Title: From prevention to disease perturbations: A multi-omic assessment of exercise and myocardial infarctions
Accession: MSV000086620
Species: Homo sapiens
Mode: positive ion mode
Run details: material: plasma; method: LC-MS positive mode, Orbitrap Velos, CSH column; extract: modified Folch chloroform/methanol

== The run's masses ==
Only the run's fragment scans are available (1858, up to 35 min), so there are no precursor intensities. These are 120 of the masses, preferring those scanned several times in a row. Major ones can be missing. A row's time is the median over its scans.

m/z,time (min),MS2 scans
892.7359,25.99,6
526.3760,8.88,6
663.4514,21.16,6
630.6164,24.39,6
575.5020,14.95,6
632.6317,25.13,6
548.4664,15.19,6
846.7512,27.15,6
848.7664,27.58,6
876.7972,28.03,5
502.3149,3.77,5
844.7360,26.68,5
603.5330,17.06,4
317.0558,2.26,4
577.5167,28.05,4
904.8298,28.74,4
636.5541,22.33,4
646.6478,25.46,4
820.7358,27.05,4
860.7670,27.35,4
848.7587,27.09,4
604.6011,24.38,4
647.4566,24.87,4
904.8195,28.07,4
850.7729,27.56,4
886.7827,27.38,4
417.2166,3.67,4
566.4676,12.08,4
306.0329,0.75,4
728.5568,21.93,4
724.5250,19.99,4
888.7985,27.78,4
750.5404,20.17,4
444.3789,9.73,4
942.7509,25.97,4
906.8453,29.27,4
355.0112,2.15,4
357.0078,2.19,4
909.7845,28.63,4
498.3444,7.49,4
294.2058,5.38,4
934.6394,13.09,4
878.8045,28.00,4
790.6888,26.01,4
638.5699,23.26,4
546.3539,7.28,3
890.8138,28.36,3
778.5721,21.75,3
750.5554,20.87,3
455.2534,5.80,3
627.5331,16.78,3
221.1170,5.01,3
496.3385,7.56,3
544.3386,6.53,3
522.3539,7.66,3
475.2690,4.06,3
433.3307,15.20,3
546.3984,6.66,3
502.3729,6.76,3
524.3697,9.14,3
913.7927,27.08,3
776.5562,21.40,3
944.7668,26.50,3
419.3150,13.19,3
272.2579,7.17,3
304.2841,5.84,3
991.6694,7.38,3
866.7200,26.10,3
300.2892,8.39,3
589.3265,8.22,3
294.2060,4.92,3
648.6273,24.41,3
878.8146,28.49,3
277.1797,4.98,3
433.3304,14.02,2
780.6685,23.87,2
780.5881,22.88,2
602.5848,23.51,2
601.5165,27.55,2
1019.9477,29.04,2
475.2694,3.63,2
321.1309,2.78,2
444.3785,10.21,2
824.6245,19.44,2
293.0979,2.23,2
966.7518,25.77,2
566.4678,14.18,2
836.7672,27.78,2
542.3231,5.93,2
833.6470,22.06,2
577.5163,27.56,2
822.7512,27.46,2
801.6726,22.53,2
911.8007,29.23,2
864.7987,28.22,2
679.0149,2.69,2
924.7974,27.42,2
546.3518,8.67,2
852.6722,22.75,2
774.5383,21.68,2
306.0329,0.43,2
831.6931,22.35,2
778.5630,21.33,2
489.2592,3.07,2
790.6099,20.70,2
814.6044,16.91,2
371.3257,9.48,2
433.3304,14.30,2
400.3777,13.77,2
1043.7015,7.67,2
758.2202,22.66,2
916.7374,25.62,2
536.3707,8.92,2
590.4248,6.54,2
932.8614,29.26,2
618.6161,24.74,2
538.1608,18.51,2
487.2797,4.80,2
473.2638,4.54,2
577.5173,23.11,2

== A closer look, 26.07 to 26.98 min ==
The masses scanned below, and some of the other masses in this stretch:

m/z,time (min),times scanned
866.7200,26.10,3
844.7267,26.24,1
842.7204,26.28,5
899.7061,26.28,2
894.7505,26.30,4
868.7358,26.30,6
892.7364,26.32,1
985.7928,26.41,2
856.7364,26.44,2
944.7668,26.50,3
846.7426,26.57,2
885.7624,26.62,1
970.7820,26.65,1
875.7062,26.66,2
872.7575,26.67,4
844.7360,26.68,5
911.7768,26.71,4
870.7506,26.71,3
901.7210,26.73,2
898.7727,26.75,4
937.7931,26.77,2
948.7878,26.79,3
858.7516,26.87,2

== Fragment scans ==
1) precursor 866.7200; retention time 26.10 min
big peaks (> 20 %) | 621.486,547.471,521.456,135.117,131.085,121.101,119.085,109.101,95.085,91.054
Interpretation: Likely formula C55H92O6 ([M+NH4]+, ion C55H96NO6+). Estimated probability 0.96. Likely class: Glycerolipids.
Annotated peaks: 91.054: C7H7+; 95.085: C7H11+; 109.101: C8H13+; 119.085: C9H11+; 121.101: C9H13+; 131.085: C10H11+; 135.117: C10H15+; 521.456: C33H61O4+; 547.471: C35H63O4+; 621.486: C41H65O4+

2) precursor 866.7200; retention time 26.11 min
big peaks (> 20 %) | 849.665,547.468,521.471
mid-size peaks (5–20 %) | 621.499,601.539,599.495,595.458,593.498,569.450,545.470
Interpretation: Likely formula C55H92O6 ([M+NH4]+, ion C55H96NO6+).

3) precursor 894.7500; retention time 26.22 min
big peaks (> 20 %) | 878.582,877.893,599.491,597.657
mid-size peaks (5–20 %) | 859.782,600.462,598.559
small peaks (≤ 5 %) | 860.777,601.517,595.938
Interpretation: Best ion formula, uncertain: C57H100NO6+. Some main peaks are unassigned, so the spectrum may be mixed.

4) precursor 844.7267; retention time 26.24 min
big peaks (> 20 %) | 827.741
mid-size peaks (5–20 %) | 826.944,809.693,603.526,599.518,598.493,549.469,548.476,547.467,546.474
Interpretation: Composition C53H96NO6+; not identified further. The selected precursor is its M+2 isotope peak.

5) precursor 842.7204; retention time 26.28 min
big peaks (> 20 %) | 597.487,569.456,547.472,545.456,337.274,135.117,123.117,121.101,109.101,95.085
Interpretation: triacylglycerol; TG 50:5; C53H92O6; [M+NH4]+.
Annotated peaks: 95.085: C7H11+; 109.101: C8H13+; 121.101: C9H13+; 123.117: C9H15+; 135.117: C10H15+; 337.274: C21H37O3+; 545.456: C35H61O4+; 547.472: C35H63O4+; 569.456: C37H61O4+; 597.487: C39H65O4+

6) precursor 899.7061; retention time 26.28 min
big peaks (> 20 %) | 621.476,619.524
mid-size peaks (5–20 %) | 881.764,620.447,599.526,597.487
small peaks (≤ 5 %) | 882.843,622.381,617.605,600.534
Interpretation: Best ion formula, uncertain: C57H96NaO6+.
Annotated peaks: 599.526: C36H71O6+; 619.524: C37H72NaO5+

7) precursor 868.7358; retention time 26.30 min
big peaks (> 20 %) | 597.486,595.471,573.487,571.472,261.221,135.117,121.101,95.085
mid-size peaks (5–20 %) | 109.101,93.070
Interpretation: Lipid: TG 52:6 (C55H94O6, [M+NH4]+).
Annotated peaks: 93.070: C7H9+; 95.085: C7H11+; 109.101: C8H13+; 121.101: C9H13+; 135.117: C10H15+; 261.221: C18H29O+; 571.472: C37H63O4+; 573.487: C37H65O4+; 595.471: C39H63O4+; 597.486: C39H65O4+

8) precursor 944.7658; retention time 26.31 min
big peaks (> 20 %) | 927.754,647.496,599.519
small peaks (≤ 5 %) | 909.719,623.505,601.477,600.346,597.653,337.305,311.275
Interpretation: Likely formula C61H98O6 ([M+NH4]+, ion C61H102NO6+). Estimated probability 0.83. Likely class: Glycerolipids.
Annotated peaks: 599.519: C43H67O+

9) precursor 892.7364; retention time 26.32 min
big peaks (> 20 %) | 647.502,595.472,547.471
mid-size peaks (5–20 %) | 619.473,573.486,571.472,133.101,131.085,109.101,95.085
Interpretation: Lipid: TG 54:8 (C57H94O6, [M+NH4]+).
Annotated peaks: 95.085: C7H11+; 109.101: C8H13+; 131.085: C10H11+; 133.101: C10H13+; 547.471: C35H63O4+; 571.472: C37H63O4+; 573.486: C37H65O4+; 595.472: C39H63O4+; 619.473: C41H63O4+; 647.502: C43H67O4+

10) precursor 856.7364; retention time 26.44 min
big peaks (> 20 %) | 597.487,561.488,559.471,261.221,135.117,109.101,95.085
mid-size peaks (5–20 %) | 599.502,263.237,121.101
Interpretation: Lipid: TG 51:5 (C54H94O6, [M+NH4]+).
Annotated peaks: 95.085: C7H11+; 109.101: C8H13+; 121.101: C9H13+; 135.117: C10H15+; 261.221: C18H29O+; 263.237: C18H31O+; 559.471: C36H63O4+; 561.488: C36H65O4+; 597.487: C39H65O4+; 599.502: C39H67O4+

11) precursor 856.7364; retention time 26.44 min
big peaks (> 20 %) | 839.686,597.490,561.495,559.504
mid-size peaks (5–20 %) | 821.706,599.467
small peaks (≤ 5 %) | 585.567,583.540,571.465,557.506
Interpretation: Composition C54H98NO6+; not identified further.

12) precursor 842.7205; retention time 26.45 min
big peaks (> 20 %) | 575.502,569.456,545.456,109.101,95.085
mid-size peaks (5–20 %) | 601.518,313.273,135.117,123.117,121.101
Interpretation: [M+NH4]+ of TG 50:5, C53H92O6 (rule-based lipid annotation).
Annotated peaks: 95.085: C7H11+; 109.101: C8H13+; 121.101: C9H13+; 123.117: C9H15+; 135.117: C10H15+; 313.273: C19H37O3+; 545.456: C35H61O4+; 569.456: C37H61O4+; 575.502: C37H67O4+; 601.518: C39H69O4+

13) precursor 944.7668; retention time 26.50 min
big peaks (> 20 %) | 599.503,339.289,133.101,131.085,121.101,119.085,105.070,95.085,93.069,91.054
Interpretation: Level 3: TG 58:10 | C61H98O6 | [M+NH4]+.
Annotated peaks: 91.054: C7H7+; 93.069: C7H9+; 95.085: C7H11+; 105.070: C8H9+; 119.085: C9H11+; 121.101: C9H13+; 131.085: C10H11+; 133.101: C10H13+; 339.289: C21H39O3+; 599.503: C39H67O4+

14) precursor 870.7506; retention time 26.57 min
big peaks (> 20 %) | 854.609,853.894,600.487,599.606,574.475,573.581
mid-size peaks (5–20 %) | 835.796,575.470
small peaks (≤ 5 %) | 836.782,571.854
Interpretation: Best ion formula, uncertain: C55H100NO6+. A better scan would help confirm this. Some main peaks are unassigned, so the spectrum may be mixed.

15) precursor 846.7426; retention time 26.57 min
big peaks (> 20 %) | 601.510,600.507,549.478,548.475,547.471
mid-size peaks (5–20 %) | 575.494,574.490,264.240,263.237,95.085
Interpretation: Composition C53H98NO6+; not identified further. The selected precursor is its M+2 isotope peak.

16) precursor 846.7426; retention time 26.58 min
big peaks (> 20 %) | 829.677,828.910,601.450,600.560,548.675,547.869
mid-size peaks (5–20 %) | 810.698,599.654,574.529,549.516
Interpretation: Best ion formula, uncertain: C53H98NO6+. The selected precursor is its M+2 isotope peak.

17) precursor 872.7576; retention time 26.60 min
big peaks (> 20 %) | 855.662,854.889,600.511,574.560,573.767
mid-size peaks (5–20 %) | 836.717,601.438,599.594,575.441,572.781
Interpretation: Best ion formula, uncertain: C55H100NO6+. The selected precursor is its M+2 isotope peak.

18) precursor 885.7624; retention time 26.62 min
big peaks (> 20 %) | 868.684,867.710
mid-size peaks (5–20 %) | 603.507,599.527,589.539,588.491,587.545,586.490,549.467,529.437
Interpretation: Best ion formula, uncertain: C55H101N2O6+. This ion alone may not settle the call.

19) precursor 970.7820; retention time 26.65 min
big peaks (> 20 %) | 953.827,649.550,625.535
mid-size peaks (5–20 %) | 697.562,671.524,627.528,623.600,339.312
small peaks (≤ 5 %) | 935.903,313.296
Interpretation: Best ion formula, uncertain: C63H104NO6+.
Annotated peaks: 625.535: C45H69O+; 671.524: C42H71O6+; 697.562: C44H75NO5+•

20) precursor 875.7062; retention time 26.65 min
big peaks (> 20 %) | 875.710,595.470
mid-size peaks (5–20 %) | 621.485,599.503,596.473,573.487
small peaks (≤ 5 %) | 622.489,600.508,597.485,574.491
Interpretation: Best ion formula, uncertain: C55H96NaO6+.

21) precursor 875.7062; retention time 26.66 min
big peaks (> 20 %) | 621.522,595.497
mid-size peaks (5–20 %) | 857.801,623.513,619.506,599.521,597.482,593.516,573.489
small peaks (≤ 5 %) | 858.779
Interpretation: Composition C55H96NaO6+; not identified further. A better scan would help confirm this.

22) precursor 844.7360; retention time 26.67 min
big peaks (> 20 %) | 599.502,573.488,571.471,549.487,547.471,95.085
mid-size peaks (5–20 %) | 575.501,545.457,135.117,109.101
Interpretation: Lipid: TG 50:4 (C53H94O6, [M+NH4]+). Sum composition; the individual chains are not resolved.
Annotated peaks: 95.085: C7H11+; 109.101: C8H13+; 135.117: C10H15+; 545.457: C35H61O4+; 547.471: C35H63O4+; 549.487: C35H65O4+; 571.471: C37H63O4+; 573.488: C37H65O4+; 575.501: C37H67O4+; 599.502: C39H67O4+

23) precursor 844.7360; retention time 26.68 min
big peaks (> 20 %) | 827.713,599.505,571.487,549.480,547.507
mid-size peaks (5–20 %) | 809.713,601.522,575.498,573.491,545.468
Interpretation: Likely formula C53H94O6 ([M+NH4]+, ion C53H98NO6+). A better scan would help confirm this. Estimated probability 0.92.
Annotated peaks: 547.507: C36H67O3+; 599.505: C39H67O4+; 827.713: C53H95O6+ (NH3 lost)

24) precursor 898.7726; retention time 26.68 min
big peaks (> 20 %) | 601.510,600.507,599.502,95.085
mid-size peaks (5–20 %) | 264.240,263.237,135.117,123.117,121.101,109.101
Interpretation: Composition C57H102NO6+; not identified further. The selected precursor is its M+2 isotope peak.

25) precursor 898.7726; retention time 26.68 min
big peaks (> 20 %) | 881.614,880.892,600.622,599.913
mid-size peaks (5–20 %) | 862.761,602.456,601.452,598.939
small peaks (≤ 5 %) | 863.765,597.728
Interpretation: Best ion formula, uncertain: C57H102NO6+. The selected precursor is its M+2 isotope peak.

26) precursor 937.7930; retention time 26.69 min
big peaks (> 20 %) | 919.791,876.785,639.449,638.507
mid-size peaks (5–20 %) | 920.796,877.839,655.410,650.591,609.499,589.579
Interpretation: Best ion formula, uncertain: C59H105N2O6+. This ion alone may not settle the call.

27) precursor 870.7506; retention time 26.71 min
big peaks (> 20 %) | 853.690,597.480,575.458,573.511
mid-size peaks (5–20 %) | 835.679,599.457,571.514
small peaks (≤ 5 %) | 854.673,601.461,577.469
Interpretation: Composition C55H100NO6+; not identified further. A better scan would help confirm this.

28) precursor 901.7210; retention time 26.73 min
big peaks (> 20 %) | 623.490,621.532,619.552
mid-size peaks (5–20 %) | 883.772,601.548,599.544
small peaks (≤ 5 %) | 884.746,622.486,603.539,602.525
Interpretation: Composition C57H98NaO6+; not identified further. A better scan would help confirm this.

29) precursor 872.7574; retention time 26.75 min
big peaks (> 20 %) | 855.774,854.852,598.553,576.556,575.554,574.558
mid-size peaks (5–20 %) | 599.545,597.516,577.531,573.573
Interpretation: Best ion formula, uncertain: C55H100NO6+. The selected precursor is its M+2 isotope peak.

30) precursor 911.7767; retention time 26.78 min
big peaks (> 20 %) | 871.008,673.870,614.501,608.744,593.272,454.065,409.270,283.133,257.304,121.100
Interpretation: Best ion formula, uncertain: C57H103N2O6+. This ion alone may not settle the call.

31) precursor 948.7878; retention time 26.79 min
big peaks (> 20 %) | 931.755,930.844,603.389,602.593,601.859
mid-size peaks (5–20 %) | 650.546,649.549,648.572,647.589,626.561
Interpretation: Best ion formula, uncertain: C61H104NO6+. The selected precursor is its M+2 isotope peak.

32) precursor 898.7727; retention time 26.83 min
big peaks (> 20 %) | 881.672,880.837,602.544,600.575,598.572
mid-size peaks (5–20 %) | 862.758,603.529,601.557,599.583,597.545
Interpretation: Best ion formula, uncertain: C57H102NO6+. The selected precursor is its M+2 isotope peak.

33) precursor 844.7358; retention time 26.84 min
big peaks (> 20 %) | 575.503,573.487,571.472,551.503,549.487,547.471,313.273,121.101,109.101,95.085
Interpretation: [M+NH4]+ of TG 50:4, C53H94O6 (rule-based lipid annotation). Sum composition; the individual chains are not resolved.
Annotated peaks: 95.085: C7H11+; 109.101: C8H13+; 121.101: C9H13+; 313.273: C19H37O3+; 547.471: C35H63O4+; 549.487: C35H65O4+; 551.503: C35H67O4+; 571.472: C37H63O4+; 573.487: C37H65O4+; 575.503: C37H67O4+

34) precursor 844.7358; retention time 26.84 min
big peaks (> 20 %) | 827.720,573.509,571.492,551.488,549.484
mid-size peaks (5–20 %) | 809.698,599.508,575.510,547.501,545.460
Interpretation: Composition C53H98NO6+; not identified further. Estimated probability 0.98. Likely class: Glycerolipids.
Annotated peaks: 549.484: C35H65O4+; 571.492: C34H67O6+; 573.509: C34H69O6+; 809.698: C53H93O5+ (H2O + NH3 lost)

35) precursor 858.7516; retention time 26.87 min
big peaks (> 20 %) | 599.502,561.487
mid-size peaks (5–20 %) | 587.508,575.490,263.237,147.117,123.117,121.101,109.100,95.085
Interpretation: Lipid: TG 51:4 (C54H96O6, [M+NH4]+).
Annotated peaks: 95.085: C7H11+; 109.100: C8H13+; 121.101: C9H13+; 123.117: C9H15+; 147.117: C11H15+; 263.237: C18H31O+; 561.487: C36H65O4+; 599.502: C39H67O4+

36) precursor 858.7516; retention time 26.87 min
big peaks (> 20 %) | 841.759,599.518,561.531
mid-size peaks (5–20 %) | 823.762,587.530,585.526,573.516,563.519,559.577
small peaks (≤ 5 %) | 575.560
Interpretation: Best ion formula, uncertain: C54H100NO6+. A better scan would help confirm this.

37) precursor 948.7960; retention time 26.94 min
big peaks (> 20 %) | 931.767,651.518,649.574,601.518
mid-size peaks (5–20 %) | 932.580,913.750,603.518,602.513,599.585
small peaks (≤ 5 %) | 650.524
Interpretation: Best ion formula, uncertain: C61H106NO6+. Estimated probability 0.80.
Annotated peaks: 601.518: C39H69O4+; 602.513: C38H68NO4+; 649.574: C41H77O5+; 651.518: C42H69NO4+•

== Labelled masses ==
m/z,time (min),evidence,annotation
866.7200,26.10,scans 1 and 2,probably C55H92O6 [M+NH4]+
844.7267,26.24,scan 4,perhaps an isotope peak of C53H96NO6+
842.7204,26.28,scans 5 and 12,"TG 50:5, C53H92O6 [M+NH4]+"
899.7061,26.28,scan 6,tentatively C57H96NaO6+
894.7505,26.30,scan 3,tentatively C57H100NO6+ (the spectrum may be mixed)
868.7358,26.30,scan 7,"TG 52:6, C55H94O6 [M+NH4]+"
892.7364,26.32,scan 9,"TG 54:8, C57H94O6 [M+NH4]+"
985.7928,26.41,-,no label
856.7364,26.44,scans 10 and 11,"TG 51:5, C54H94O6 [M+NH4]+"
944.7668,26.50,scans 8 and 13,"TG 58:10, C61H98O6 [M+NH4]+"
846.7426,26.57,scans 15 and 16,perhaps an isotope peak of C53H98NO6+
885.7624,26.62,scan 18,tentatively C55H101N2O6+
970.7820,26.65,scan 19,tentatively C63H104NO6+
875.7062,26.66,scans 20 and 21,tentatively C55H96NaO6+
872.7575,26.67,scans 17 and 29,perhaps an isotope peak of C55H100NO6+
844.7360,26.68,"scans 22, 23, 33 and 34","TG 50:4, C53H94O6 [M+NH4]+"
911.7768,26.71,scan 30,tentatively C57H103N2O6+
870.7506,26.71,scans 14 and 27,tentatively C55H100NO6+ (the spectrum may be mixed)
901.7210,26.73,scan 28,probably C57H98NaO6+
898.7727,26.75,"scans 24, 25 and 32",perhaps an isotope peak of C57H102NO6+
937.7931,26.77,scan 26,tentatively C59H105N2O6+
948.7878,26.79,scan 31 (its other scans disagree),perhaps an isotope peak of C61H104NO6+
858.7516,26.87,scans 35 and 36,"TG 51:4, C54H96O6 [M+NH4]+"